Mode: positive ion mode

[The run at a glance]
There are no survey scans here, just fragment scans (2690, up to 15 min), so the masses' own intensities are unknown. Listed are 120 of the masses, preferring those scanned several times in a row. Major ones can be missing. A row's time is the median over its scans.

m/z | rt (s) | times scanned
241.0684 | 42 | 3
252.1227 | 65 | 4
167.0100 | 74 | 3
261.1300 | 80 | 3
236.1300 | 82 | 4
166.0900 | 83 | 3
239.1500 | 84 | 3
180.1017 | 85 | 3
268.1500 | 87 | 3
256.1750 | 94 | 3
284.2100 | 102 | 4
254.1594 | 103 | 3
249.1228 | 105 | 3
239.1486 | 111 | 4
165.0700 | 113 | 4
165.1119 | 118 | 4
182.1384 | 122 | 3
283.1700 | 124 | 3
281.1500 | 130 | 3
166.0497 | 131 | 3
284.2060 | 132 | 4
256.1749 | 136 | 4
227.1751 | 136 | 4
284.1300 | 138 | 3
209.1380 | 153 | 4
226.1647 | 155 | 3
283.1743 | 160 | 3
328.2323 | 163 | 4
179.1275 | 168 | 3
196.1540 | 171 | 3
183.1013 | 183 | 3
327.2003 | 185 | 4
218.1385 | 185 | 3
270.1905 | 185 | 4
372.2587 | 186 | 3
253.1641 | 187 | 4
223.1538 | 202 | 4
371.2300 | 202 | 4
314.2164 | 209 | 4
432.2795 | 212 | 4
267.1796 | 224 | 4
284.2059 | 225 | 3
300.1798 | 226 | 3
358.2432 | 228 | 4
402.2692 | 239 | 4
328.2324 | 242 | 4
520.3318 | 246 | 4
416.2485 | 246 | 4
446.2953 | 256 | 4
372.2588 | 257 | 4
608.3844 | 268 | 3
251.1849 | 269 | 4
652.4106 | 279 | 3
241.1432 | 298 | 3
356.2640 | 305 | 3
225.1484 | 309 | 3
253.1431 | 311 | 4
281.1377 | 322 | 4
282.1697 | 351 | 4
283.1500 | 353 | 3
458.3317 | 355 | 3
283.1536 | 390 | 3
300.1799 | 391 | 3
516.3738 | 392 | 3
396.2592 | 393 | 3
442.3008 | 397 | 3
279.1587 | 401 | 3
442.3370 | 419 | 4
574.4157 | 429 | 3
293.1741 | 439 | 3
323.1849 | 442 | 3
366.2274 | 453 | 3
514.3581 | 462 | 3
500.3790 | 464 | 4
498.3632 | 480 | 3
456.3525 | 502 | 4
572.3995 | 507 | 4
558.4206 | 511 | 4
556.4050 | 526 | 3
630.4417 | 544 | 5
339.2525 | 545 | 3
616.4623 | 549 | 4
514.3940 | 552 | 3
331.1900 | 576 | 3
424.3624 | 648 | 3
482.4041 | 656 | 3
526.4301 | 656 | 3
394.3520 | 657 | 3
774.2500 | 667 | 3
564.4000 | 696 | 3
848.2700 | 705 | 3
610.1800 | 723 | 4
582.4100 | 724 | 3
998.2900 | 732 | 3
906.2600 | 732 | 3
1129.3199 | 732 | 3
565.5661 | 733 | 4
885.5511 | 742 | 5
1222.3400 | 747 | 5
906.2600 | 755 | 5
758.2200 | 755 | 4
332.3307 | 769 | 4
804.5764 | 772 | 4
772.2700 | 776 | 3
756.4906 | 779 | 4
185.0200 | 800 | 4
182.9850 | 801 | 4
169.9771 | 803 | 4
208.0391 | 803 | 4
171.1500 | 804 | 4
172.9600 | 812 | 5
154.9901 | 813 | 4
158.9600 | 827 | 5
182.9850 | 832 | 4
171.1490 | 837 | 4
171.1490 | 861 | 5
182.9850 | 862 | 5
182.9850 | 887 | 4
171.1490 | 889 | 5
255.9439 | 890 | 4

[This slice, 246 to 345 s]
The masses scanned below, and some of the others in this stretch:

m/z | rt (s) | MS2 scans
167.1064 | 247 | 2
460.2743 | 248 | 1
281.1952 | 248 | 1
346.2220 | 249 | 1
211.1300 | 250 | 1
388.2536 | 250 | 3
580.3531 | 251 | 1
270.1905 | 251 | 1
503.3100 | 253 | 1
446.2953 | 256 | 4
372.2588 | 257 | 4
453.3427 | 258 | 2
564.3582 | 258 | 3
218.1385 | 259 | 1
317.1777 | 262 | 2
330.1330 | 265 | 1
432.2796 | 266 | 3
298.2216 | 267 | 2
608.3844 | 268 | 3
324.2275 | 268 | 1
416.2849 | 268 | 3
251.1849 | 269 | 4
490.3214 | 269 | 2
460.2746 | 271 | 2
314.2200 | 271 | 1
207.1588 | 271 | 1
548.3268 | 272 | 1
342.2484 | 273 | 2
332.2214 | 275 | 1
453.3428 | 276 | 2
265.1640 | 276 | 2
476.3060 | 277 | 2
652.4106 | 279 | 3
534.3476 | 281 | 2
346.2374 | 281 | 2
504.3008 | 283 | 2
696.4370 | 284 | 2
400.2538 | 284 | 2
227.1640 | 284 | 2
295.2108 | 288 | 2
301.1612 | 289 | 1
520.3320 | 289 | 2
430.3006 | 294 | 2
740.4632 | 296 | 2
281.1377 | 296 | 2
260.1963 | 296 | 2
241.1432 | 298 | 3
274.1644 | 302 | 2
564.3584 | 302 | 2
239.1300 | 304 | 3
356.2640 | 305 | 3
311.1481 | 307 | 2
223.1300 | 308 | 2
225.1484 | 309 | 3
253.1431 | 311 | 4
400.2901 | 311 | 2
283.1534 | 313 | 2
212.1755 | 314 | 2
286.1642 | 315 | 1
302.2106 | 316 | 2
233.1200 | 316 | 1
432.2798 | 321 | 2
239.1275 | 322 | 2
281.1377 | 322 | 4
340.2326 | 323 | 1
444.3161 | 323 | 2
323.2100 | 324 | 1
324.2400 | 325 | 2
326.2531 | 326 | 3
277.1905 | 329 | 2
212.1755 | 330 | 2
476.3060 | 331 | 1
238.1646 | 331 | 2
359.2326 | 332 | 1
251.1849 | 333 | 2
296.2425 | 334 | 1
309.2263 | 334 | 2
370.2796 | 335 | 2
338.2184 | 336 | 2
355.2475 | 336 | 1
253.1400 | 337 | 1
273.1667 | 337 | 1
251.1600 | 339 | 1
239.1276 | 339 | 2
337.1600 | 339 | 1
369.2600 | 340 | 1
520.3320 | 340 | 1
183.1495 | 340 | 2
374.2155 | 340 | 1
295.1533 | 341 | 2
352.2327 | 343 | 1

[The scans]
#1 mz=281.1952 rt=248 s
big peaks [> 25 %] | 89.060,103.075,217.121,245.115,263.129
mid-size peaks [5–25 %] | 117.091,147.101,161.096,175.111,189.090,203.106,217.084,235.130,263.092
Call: Ion formula probably C13H29O6+. This spectrum alone may not be enough to confirm it. Estimated probability 0.53.
Peak formulas, by exact mass: m/z 89.060 C4H9O2+ (loss of C9H20O4); m/z 103.075 C5H11O2+ (loss of C8H18O4); m/z 117.091 C6H13O2+ (loss of C7H16O4); m/z 147.101 C7H15O3+ (loss of C6H14O3)

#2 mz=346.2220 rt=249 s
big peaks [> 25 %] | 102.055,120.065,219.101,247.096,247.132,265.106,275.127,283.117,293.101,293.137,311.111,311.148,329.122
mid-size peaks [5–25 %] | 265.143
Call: By mass alone: 120.065 C4H10NO3+, 102.055 C4H8NO2+.

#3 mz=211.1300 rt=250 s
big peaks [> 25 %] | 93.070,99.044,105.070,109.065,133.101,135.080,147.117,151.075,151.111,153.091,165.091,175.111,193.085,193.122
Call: By mass alone: 165.091 C10H13O2+, 151.075 C9H11O2+, 135.080 C9H11O+.

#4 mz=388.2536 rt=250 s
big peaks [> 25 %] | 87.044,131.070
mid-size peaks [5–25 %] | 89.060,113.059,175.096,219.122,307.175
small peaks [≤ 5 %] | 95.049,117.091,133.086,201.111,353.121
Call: [M+NH4]+ of C16H34O9; best candidate, uncertain: Octaethylene glycol, OCCOCCOCCOCCOCCOCCOCCOCCO. Estimated probability 0.66.
Peak formulas, by exact mass: m/z 87.044 C4H7O2+; m/z 89.060 C4H9O2+; m/z 113.059 C6H9O2+; m/z 131.070 C6H11O3+; m/z 175.096 C8H15O4+; m/z 307.175 C14H27O7+
Chance of each structure for C16H34O9 [M+NH4]+: 66% Octaethylene glycol, OCCOCCOCCOCCOCCOCCOCCOCCO; 34% not listed

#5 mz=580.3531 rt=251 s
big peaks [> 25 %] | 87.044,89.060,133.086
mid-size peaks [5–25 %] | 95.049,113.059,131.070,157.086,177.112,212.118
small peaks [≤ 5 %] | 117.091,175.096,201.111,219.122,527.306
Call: Ion formula probably C24H54NO14+. Estimated probability 0.66. Class: Organooxygen compounds.
Peak formulas, by exact mass: m/z 87.044 C4H7O2+; m/z 89.060 C4H9O2+; m/z 95.049 C6H7O+; m/z 113.059 C6H9O2+; m/z 117.091 C6H13O2+; m/z 131.070 C6H11O3+; m/z 157.086 C8H13O3+; m/z 175.096 C8H15O4+; m/z 177.112 C8H17O4+
Chance of each structure for C24H50O14 [M+NH4]+: 20% OCCOCCOCCOCCOCCOCCOCCOCCOCCOCCOCCOCCOO; 4% OCCOCCOCCOCCOCCOCCOOCCOCCOCCOCCOCCOCCO; 76% not listed

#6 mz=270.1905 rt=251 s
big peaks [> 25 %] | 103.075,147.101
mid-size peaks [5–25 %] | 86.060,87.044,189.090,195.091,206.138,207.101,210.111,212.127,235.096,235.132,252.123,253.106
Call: [M+NH4]+ of C11H24O6; probably 2,5,8,11,14-Pentaoxahexadecan-16-ol, COCCOCCOCCOCCOCCO or a near isomer. Estimated probability 0.71.
Peak formulas, by exact mass: m/z 87.044 C4H7O2+; m/z 103.075 C5H11O2+; m/z 147.101 C7H15O3+; m/z 206.138 C9H20NO4+
Chance of each structure for C11H24O6 [M+NH4]+: 33% 2,5,8,11,14-Pentaoxahexadecan-16-ol, COCCOCCOCCOCCOCCO; 3% 1,1-dimethoxy-2-[2-[2-(2-methoxyethoxy)ethoxy]ethoxy]ethane, COCCOCCOCCOCC(OC)OC; 64% not listed

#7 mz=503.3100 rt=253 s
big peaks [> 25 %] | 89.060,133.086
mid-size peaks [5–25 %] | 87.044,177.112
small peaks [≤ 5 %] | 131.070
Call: By mass alone: 89.060 C4H9O2+, 87.044 C4H7O2+. Often a marker: 89.060 (polyethylene glycol unit); isomers are possible. Candidate ion formulas, none certain: C24H49NaO7P+ 0.55; C28H43N2O6+ 0.36. If right, neutral C24H49O7P, [M+Na]+.

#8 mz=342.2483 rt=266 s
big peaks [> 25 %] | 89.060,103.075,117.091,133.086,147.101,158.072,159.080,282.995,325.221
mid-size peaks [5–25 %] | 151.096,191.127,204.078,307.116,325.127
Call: Likely formula C15H32O7 ([M+NH4]+, ion C15H36NO7+). Estimated probability 0.90.
Peak formulas, by exact mass: m/z 89.060 C4H9O2+; m/z 103.075 C5H11O2+; m/z 117.091 C6H13O2+; m/z 147.101 C7H15O3+; m/z 151.096 C6H15O4+ (loss of C9H21NO3); m/z 159.080 C11H11O+; m/z 325.221 C15H33O7+ (loss of NH3)

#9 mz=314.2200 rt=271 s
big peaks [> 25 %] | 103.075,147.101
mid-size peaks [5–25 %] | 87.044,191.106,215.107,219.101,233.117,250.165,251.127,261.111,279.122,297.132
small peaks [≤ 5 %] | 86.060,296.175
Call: By mass alone: 103.075 C5H11O2+, 87.044 C4H7O2+.

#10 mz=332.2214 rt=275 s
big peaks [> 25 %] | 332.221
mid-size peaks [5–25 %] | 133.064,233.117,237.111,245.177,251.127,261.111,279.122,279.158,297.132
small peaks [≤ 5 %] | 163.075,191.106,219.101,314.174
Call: Ion formula probably C20H30NO3+. Estimated probability 0.75.
Peak formulas, by exact mass: m/z 133.064 C9H9O+ (loss of C11H21NO2); m/z 163.075 C10H11O2+ (loss of C10H19NO); m/z 191.106 C12H15O2+ (loss of C8H15NO); m/z 219.101 C13H15O3+ (loss of C7H15N); m/z 233.117 C14H17O3+ (loss of C6H13N); m/z 245.177 C16H23NO+•; m/z 332.221 precursor

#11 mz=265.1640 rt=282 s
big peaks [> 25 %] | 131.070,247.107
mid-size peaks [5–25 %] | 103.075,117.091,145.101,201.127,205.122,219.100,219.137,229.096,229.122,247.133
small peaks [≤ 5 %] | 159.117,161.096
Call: Likely formula C12H24O6 ([M+H]+, ion C12H25O6+). Estimated probability 0.74.
Peak formulas, by exact mass: m/z 103.075 C5H11O2+ (loss of C7H14O4); m/z 117.091 C6H13O2+ (loss of C6H12O4); m/z 131.070 C6H11O3+ (loss of C6H14O3); m/z 161.096 C11H13O+
Chance of each structure for C12H24O6 [M+H]+: 19% 18-Crown-6, C1COCCOCCOCCOCCOCCO1; 4% CC(O)COC(C)COC(C)COC(C)C(=O)O (in silico); 3% 2-[2-(2-hydroxypropoxy)propoxy]propyl 2-hydroxypropanoate, CC(O)COC(C)COC(C)COC(=O)C(C)O; 74% not listed

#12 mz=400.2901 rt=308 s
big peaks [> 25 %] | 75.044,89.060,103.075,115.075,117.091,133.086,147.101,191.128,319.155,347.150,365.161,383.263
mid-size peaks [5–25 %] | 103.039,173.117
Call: Ion formula probably C18H42NO8+. Estimated probability 0.58.
Peak formulas, by exact mass: m/z 75.044 C3H7O2+; m/z 89.060 C4H9O2+; m/z 103.039 C4H7O3+; m/z 103.075 C5H11O2+; m/z 115.075 C6H11O2+; m/z 117.091 C6H13O2+; m/z 147.101 C7H15O3+; m/z 173.117 C9H17O3+; m/z 191.128 C9H19O4+; m/z 383.263 C18H39O8+ (loss of NH3)
Chance of each structure for C18H38O8 [M+NH4]+: 29% COCCOCCOCCOCCOCCOCCOCCOC(C)C; 5% CCOCCOCCOCCOCCOCCOCCOCCOCC; 66% not listed

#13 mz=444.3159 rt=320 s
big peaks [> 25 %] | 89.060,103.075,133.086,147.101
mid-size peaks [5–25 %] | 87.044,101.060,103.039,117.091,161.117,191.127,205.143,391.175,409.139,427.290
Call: Likely formula C20H42O9 ([M+NH4]+, ion C20H46NO9+). Estimated probability 0.89.
Peak formulas, by exact mass: m/z 87.044 C4H7O2+; m/z 89.060 C4H9O2+; m/z 101.060 C5H9O2+; m/z 103.039 C4H7O3+; m/z 103.075 C5H11O2+; m/z 117.091 C6H13O2+; m/z 147.101 C7H15O3+; m/z 161.117 C8H17O3+; m/z 191.127 C9H19O4+; m/z 205.143 C10H21O4+; m/z 427.290 C20H43O9+ (loss of NH3)

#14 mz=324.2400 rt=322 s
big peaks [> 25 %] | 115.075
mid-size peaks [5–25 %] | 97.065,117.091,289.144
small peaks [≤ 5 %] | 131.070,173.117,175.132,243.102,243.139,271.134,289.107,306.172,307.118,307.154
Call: By mass alone: 117.091 C6H13O2+, 115.075 C6H11O2+, 97.065 C6H9O+.

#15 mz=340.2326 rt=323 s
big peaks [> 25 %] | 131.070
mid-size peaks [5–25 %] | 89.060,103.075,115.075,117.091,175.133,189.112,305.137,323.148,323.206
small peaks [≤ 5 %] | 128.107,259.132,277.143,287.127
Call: Likely formula C15H30O7 ([M+NH4]+, ion C15H34NO7+). Estimated probability 0.88.
Peak formulas, by exact mass: m/z 89.060 C4H9O2+; m/z 103.075 C5H11O2+; m/z 115.075 C6H11O2+; m/z 117.091 C6H13O2+; m/z 131.070 C6H11O3+; m/z 175.133 C9H19O3+ (loss of C6H15NO4); m/z 323.206 C15H31O7+ (loss of NH3)

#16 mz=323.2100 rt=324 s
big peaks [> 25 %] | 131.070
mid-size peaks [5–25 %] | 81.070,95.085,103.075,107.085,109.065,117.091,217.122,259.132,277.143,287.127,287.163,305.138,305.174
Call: By mass alone: 131.070 C6H11O3+, 117.091 C6H13O2+, 109.065 C7H9O+, 107.085 C8H11+, 103.075 C5H11O2+, 95.085 C7H11+, 81.070 C6H9+.

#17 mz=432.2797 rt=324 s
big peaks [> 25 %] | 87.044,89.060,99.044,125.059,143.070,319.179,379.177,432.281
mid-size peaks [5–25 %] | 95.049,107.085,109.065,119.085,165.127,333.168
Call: Ion formula probably C18H42NO10+. Another ion of the same compound would help confirm this. Estimated probability 0.85.
Peak formulas, by exact mass: m/z 87.044 C4H7O2+; m/z 89.060 C4H9O2+; m/z 95.049 C6H7O+; m/z 99.044 C5H7O2+; m/z 107.085 C8H11+; m/z 109.065 C7H9O+; m/z 119.085 C9H11+; m/z 125.059 C7H9O2+; m/z 143.070 C7H11O3+; m/z 165.127 C11H17O+; m/z 432.281 precursor

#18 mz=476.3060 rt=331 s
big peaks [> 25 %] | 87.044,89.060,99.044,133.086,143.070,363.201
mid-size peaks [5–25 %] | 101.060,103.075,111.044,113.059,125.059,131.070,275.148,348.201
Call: Likely formula C20H42O11 ([M+NH4]+, ion C20H46NO11+). Estimated probability 0.80.
Peak formulas, by exact mass: m/z 87.044 C4H7O2+; m/z 89.060 C4H9O2+; m/z 99.044 C5H7O2+; m/z 101.060 C5H9O2+; m/z 103.075 C5H11O2+; m/z 111.044 C6H7O2+; m/z 113.059 C6H9O2+; m/z 125.059 C7H9O2+; m/z 131.070 C6H11O3+; m/z 143.070 C7H11O3+; m/z 363.201 C17H31O8+
Chance of each structure for C20H42O11 [M+NH4]+: 12% decaethylene glycol, OCCOCCOCCOCCOCCOCCOCCOCCOCCOCCO; 88% not listed

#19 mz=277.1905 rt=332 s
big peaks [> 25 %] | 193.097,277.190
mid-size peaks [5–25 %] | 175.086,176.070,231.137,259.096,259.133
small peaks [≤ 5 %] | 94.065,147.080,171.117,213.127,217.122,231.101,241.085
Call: Likely formula C16H24N2O2 ([M+H]+, ion C16H25N2O2+). Estimated probability 0.75.
Peak formulas, by exact mass: m/z 94.065 C6H8N+ (loss of C10H17NO2); m/z 147.080 C10H11O+ (loss of C6H14N2O); m/z 171.117 C13H15+ (loss of C3H10N2O2); m/z 175.086 C10H11N2O+ (loss of C6H14O); m/z 176.070 C10H10NO2+ (loss of C6H15N); m/z 193.097 C10H13N2O2+ (loss of C6H12); m/z 213.127 C15H17O+; m/z 217.122 C14H17O2+ (loss of C2H8N2); m/z 231.137 C15H19O2+ (loss of CH6N2); m/z 277.190 precursor

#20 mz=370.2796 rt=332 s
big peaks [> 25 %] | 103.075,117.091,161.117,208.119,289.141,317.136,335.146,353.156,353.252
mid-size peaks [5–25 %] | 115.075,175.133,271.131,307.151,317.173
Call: Likely formula C17H36O7 ([M+NH4]+, ion C17H40NO7+). Much of the strong signal is not assigned to this ion.

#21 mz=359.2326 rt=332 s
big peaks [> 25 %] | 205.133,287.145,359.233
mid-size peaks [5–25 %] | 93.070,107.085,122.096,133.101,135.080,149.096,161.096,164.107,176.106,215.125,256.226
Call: Likely formula C21H30N2O3 ([M+H]+, ion C21H31N2O3+). Estimated probability 0.77.
Peak formulas, by exact mass: m/z 93.070 C7H9+; m/z 107.085 C8H11+; m/z 122.096 C8H12N+; m/z 135.080 C9H11O+; m/z 149.096 C10H13O+; m/z 161.096 C11H13O+ (loss of C10H18N2O2); m/z 164.107 C10H14NO+ (loss of C11H17NO2); m/z 176.106 C11H14NO+ (loss of C10H17NO2); m/z 205.133 C12H17N2O+ (loss of C9H14O2); m/z 359.233 precursor

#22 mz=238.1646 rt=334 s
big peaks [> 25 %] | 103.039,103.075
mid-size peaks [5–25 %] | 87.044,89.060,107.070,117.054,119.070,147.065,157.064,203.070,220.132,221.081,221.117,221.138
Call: Likely formula C10H20O5 ([M+NH4]+, ion C10H24NO5+). Estimated probability 0.90.
Peak formulas, by exact mass: m/z 87.044 C4H7O2+; m/z 89.060 C4H9O2+ (loss of C6H15NO3); m/z 103.039 C4H7O3+; m/z 103.075 C5H11O2+ (loss of C5H13NO3); m/z 107.070 C4H11O3+ (loss of C6H13NO2); m/z 117.054 C5H9O3+; m/z 119.070 C5H11O3+ (loss of C5H13NO2); m/z 221.138 C10H21O5+ (loss of NH3)
Chance of each structure for C10H20O5 [M+NH4]+: 42% 2-[2-(2-butoxyethoxy)ethoxy]acetic acid, CCCCOCCOCCOCC(=O)O; 58% not listed

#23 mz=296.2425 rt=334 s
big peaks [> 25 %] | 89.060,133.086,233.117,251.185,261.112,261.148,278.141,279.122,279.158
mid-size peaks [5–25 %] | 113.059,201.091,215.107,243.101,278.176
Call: Likely formula C14H30O5 ([M+NH4]+, ion C14H34NO5+). Much of the strong signal is not assigned to this ion.

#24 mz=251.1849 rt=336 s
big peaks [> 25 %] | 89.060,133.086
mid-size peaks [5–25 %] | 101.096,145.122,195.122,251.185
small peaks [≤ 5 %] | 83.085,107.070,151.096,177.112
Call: Level 2: Tetraethyleneglycol monobutyl ether | C12H26O5 | [M+H]+ | CCCCOCCOCCOCCOCCO.
Peak formulas, by exact mass: m/z 83.085 C6H11+; m/z 89.060 C4H9O2+ (loss of C8H18O3); m/z 101.096 C6H13O+ (loss of C6H14O4); m/z 107.070 C4H11O3+ (loss of C8H16O2); m/z 145.122 C8H17O2+ (loss of C4H10O3); m/z 151.096 C6H15O4+ (loss of C6H12O); m/z 177.112 C8H17O4+ (loss of C4H10O); m/z 195.122 C8H19O5+ (loss of C4H8); m/z 251.185 precursor

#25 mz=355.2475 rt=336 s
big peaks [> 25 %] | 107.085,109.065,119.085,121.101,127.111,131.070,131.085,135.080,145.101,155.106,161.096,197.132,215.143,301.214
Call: By mass alone: 155.106 C9H15O2+, 135.080 C9H11O+, 131.085 C10H11+, 131.070 C6H11O3+, 127.111 C8H15O+, 119.085 C9H11+, 109.065 C7H9O+, 107.085 C8H11+.

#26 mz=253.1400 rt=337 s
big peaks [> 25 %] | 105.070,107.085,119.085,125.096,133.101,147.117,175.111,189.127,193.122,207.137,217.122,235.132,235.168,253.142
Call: By mass alone: 125.096 C8H13O+.

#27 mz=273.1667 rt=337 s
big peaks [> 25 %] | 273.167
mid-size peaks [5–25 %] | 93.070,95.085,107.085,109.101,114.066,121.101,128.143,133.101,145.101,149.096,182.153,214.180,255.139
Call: Comes out with scan 24, and the two masses fit one molecule, C12H26O5, as [M+H]+ there and [M+Na]+ here. So this ion is probably C12H26NaO5+.
Peak formulas, by exact mass: m/z 93.070 C7H9+; m/z 95.085 C7H11+; m/z 107.085 C8H11+; m/z 109.101 C8H13+; m/z 149.096 C10H13O+; m/z 273.167 precursor

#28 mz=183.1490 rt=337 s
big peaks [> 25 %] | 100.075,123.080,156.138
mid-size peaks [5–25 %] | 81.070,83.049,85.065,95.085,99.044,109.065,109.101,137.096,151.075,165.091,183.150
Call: Likely formula C10H18N2O ([M+H]+, ion C10H19N2O+). Estimated probability 0.76.
Peak formulas, by exact mass: m/z 81.070 C6H9+ (loss of C4H10N2O); m/z 83.049 C5H7O+ (loss of C5H12N2); m/z 85.065 C5H9O+ (loss of C5H10N2); m/z 95.085 C7H11+ (loss of C3H8N2O); m/z 100.075 C5H10NO+ (loss of C5H9N); m/z 109.065 C7H9O+ (loss of C3H10N2); m/z 109.101 C8H13+ (loss of C2H6N2O); m/z 123.080 C8H11O+ (loss of C2H8N2); m/z 137.096 C9H13O+ (loss of CH6N2); m/z 156.138 C9H18NO+ (loss of HCN); m/z 183.150 precursor

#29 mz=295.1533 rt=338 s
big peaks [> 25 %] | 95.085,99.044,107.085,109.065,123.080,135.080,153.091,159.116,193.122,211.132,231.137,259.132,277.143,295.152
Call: Likely formula C16H22O5 ([M+H]+, ion C16H23O5+). This scan alone may not settle the call. Estimated probability 0.78.
Peak formulas, by exact mass: m/z 95.085 C7H11+; m/z 99.044 C5H7O2+ (loss of C11H16O3); m/z 107.085 C8H11+ (loss of C8H12O5); m/z 109.065 C7H9O+ (loss of C9H14O4); m/z 123.080 C8H11O+ (loss of C8H12O4); m/z 135.080 C9H11O+ (loss of C7H12O4); m/z 153.091 C9H13O2+ (loss of C7H10O3); m/z 193.122 C12H17O2+ (loss of C4H6O3); m/z 211.132 C12H19O3+ (loss of C4H4O2); m/z 231.137 C15H19O2+ (loss of CH2O2 + H2O); m/z 259.132 C16H19O3+ (loss of 2 H2O); m/z 277.143 C16H21O4+ (loss of H2O); m/z 295.152 precursor
Chance of each structure for C16H22O5 [M+H]+: 7% CC1=C(C=O)OC2OC3(C)CCC4C(C)CCC1C24OO3; 3% CC1CCC2C(C)C(=O)OC3OC4(C)CCC1C32C(=O)O4; 90% not listed

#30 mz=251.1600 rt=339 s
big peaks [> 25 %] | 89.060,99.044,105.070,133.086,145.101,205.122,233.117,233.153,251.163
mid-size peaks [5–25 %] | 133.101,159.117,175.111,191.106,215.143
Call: By mass alone: 99.044 C5H7O2+, 89.060 C4H9O2+. Often a marker: 89.060 (polyethylene glycol unit); isomers are possible.

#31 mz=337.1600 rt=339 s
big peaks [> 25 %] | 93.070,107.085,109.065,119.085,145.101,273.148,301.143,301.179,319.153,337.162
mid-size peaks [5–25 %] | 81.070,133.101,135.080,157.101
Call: Reads as calcium adduct ion (CaC13H31NO4S+). This scan alone may not settle the call. Estimated probability 0.62.

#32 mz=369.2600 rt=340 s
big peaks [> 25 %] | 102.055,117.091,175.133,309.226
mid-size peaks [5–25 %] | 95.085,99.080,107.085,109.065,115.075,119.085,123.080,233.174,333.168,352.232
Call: Likely formula C16H33NO7 ([M+NH4]+, ion C16H37N2O7+). Estimated probability 0.82.
Peak formulas, by exact mass: m/z 95.085 C7H11+; m/z 99.080 C6H11O+; m/z 102.055 C4H8NO2+; m/z 107.085 C8H11+; m/z 109.065 C7H9O+; m/z 115.075 C6H11O2+; m/z 117.091 C6H13O2+; m/z 119.085 C9H11+; m/z 123.080 C8H11O+; m/z 175.133 C9H19O3+ (loss of C7H18N2O4); m/z 233.174 C12H25O4+ (loss of C4H12N2O3); m/z 309.226 C15H33O6+ (loss of CH4N2O); m/z 352.232 C16H34NO7+ (loss of NH3)

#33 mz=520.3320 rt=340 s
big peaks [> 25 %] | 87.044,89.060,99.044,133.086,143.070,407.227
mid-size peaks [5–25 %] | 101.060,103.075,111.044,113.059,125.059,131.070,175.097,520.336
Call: Likely formula C22H46O12 ([M+NH4]+, ion C22H50NO12+). Estimated probability 0.81.
Peak formulas, by exact mass: m/z 87.044 C4H7O2+; m/z 89.060 C4H9O2+; m/z 99.044 C5H7O2+; m/z 101.060 C5H9O2+; m/z 103.075 C5H11O2+; m/z 111.044 C6H7O2+; m/z 113.059 C6H9O2+; m/z 125.059 C7H9O2+; m/z 131.070 C6H11O3+; m/z 143.070 C7H11O3+; m/z 175.097 C8H15O4+; m/z 407.227 C19H35O9+; m/z 520.336 precursor
Chance of each structure for C22H46O12 [M+NH4]+: 10% undecaethylene glycol, OCCOCCOCCOCCOCCOCCOCCOCCOCCOCCOCCO; 90% not listed

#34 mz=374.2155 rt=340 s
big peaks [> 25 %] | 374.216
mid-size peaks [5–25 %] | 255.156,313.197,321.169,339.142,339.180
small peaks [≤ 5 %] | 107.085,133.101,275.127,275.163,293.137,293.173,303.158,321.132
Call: Elutes with scan 32, and the two masses fit one molecule, C16H33NO7, as [M+NH4]+ there and [M+Na]+ here. Going by this scan only: By mass alone: 107.085 C8H11+.

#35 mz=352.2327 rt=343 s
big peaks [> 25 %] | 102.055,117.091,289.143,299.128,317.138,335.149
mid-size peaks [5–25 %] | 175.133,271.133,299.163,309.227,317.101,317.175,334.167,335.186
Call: Appears at about the same time as scan 32, and the two masses fit one molecule, C16H33NO7, as [M+NH4]+ there and [M+H]+ here. So this ion is probably C16H34NO7+.

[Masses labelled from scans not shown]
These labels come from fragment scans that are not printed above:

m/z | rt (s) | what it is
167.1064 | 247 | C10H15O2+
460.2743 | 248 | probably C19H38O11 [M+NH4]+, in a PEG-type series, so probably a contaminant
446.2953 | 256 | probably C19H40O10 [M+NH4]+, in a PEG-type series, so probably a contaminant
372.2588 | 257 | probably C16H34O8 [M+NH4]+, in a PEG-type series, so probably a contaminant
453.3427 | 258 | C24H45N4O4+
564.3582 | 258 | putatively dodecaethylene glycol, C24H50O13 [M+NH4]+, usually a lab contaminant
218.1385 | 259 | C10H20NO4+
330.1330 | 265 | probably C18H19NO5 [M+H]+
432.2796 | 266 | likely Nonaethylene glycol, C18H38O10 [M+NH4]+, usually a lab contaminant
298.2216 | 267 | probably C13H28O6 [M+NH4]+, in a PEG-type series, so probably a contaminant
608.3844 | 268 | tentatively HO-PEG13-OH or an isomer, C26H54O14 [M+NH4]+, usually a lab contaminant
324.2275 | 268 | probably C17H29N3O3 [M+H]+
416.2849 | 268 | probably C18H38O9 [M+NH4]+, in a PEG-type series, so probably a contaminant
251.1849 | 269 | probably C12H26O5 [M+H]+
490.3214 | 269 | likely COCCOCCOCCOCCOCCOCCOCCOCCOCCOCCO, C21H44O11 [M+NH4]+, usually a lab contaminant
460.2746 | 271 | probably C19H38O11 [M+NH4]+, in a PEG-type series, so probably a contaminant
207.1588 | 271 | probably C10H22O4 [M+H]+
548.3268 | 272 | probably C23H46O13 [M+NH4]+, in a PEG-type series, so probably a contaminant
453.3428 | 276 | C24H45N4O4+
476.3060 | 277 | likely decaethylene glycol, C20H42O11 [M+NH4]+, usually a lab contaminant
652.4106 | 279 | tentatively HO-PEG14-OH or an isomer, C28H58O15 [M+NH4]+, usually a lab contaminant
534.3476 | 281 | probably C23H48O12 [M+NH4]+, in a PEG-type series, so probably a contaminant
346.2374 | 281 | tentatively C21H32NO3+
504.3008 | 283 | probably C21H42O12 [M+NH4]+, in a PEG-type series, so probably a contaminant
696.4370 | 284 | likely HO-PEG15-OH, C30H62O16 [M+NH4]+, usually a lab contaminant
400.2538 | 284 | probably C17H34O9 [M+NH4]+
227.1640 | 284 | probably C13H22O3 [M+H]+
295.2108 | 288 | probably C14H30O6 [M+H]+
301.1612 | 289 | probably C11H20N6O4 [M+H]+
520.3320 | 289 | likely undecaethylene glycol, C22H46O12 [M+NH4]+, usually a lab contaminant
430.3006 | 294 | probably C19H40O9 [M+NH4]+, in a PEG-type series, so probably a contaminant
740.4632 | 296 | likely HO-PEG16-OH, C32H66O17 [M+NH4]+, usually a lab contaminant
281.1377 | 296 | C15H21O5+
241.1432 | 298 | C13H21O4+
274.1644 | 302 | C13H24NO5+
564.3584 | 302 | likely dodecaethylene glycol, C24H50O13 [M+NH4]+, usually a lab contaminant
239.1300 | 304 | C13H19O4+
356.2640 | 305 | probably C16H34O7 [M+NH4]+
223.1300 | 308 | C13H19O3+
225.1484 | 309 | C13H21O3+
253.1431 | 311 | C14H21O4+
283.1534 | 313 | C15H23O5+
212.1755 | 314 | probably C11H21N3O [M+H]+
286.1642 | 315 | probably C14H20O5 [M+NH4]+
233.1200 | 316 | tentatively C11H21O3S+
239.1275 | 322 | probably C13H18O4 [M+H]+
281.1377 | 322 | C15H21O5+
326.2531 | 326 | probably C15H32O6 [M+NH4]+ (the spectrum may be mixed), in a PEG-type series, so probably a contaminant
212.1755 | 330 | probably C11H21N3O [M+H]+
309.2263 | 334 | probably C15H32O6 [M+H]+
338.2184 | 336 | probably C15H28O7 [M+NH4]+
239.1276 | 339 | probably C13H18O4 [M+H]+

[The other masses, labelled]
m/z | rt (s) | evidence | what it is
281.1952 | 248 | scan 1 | tentatively C13H29O6+
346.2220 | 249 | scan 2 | unlabelled
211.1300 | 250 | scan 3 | unlabelled
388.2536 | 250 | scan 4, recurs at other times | tentatively Octaethylene glycol, C16H34O9 [M+NH4]+, usually a lab contaminant (perhaps background, or a peak's tail)
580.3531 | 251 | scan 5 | tentatively C24H54NO14+, in a PEG-type series, so probably a contaminant
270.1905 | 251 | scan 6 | likely 2,5,8,11,14-Pentaoxahexadecan-16-ol or an isomer, C11H24O6 [M+NH4]+, usually a lab contaminant
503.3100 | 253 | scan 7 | unlabelled
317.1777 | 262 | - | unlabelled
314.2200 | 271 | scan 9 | unlabelled
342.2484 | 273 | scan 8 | probably C15H32O7 [M+NH4]+, in a PEG-type series, so probably a contaminant
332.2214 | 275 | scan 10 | tentatively C20H30NO3+
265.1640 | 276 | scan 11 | probably C12H24O6 [M+H]+
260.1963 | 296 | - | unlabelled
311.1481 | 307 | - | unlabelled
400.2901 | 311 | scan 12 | tentatively C18H42NO8+
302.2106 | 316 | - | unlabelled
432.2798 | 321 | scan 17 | tentatively C18H42NO10+
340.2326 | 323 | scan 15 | probably C15H30O7 [M+NH4]+, in a PEG-type series, so probably a contaminant
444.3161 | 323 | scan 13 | probably C20H42O9 [M+NH4]+
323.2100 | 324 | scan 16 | unlabelled
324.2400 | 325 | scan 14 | unlabelled
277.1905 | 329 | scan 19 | probably C16H24N2O2 [M+H]+
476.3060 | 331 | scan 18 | probably C20H42O11 [M+NH4]+
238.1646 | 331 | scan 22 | probably C10H20O5 [M+NH4]+
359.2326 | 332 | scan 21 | probably C21H30N2O3 [M+H]+
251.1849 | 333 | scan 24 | putatively Tetraethyleneglycol monobutyl ether, C12H26O5 [M+H]+, usually a lab contaminant
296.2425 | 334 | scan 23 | probably C14H30O5 [M+NH4]+ (the spectrum may be mixed)
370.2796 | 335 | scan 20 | probably C17H36O7 [M+NH4]+ (the spectrum may be mixed), in a PEG-type series, so probably a contaminant
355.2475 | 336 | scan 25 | unlabelled
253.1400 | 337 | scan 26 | unlabelled
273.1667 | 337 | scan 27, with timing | probably [M+Na]+ of the molecule that gives 251.1849 (putatively Tetraethyleneglycol monobutyl ether), usually a lab contaminant
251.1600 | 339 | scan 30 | unlabelled
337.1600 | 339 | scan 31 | probably a calcium adduct ion
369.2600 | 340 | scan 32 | probably C16H33NO7 [M+NH4]+
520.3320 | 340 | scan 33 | probably C22H46O12 [M+NH4]+
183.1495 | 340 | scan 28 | probably C10H18N2O [M+H]+
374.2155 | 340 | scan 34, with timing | probably [M+Na]+ of the molecule that gives 369.2600 (C16H33NO7)
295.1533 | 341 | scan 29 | probably C16H22O5 [M+H]+
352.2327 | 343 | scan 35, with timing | probably [M+H]+ of the molecule that gives 369.2600 (C16H33NO7)

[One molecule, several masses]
- At 333 s, 2 masses probably come from one molecule, putatively Tetraethyleneglycol monobutyl ether (C12H26O5), usually a lab contaminant: 251.1849 [M+H]+ and 273.1667 [M+Na]+.
- At 340 s, 3 masses probably come from one molecule, C16H33NO7: 369.2600 [M+NH4]+, 352.2327 [M+H]+ and 374.2155 [M+Na]+.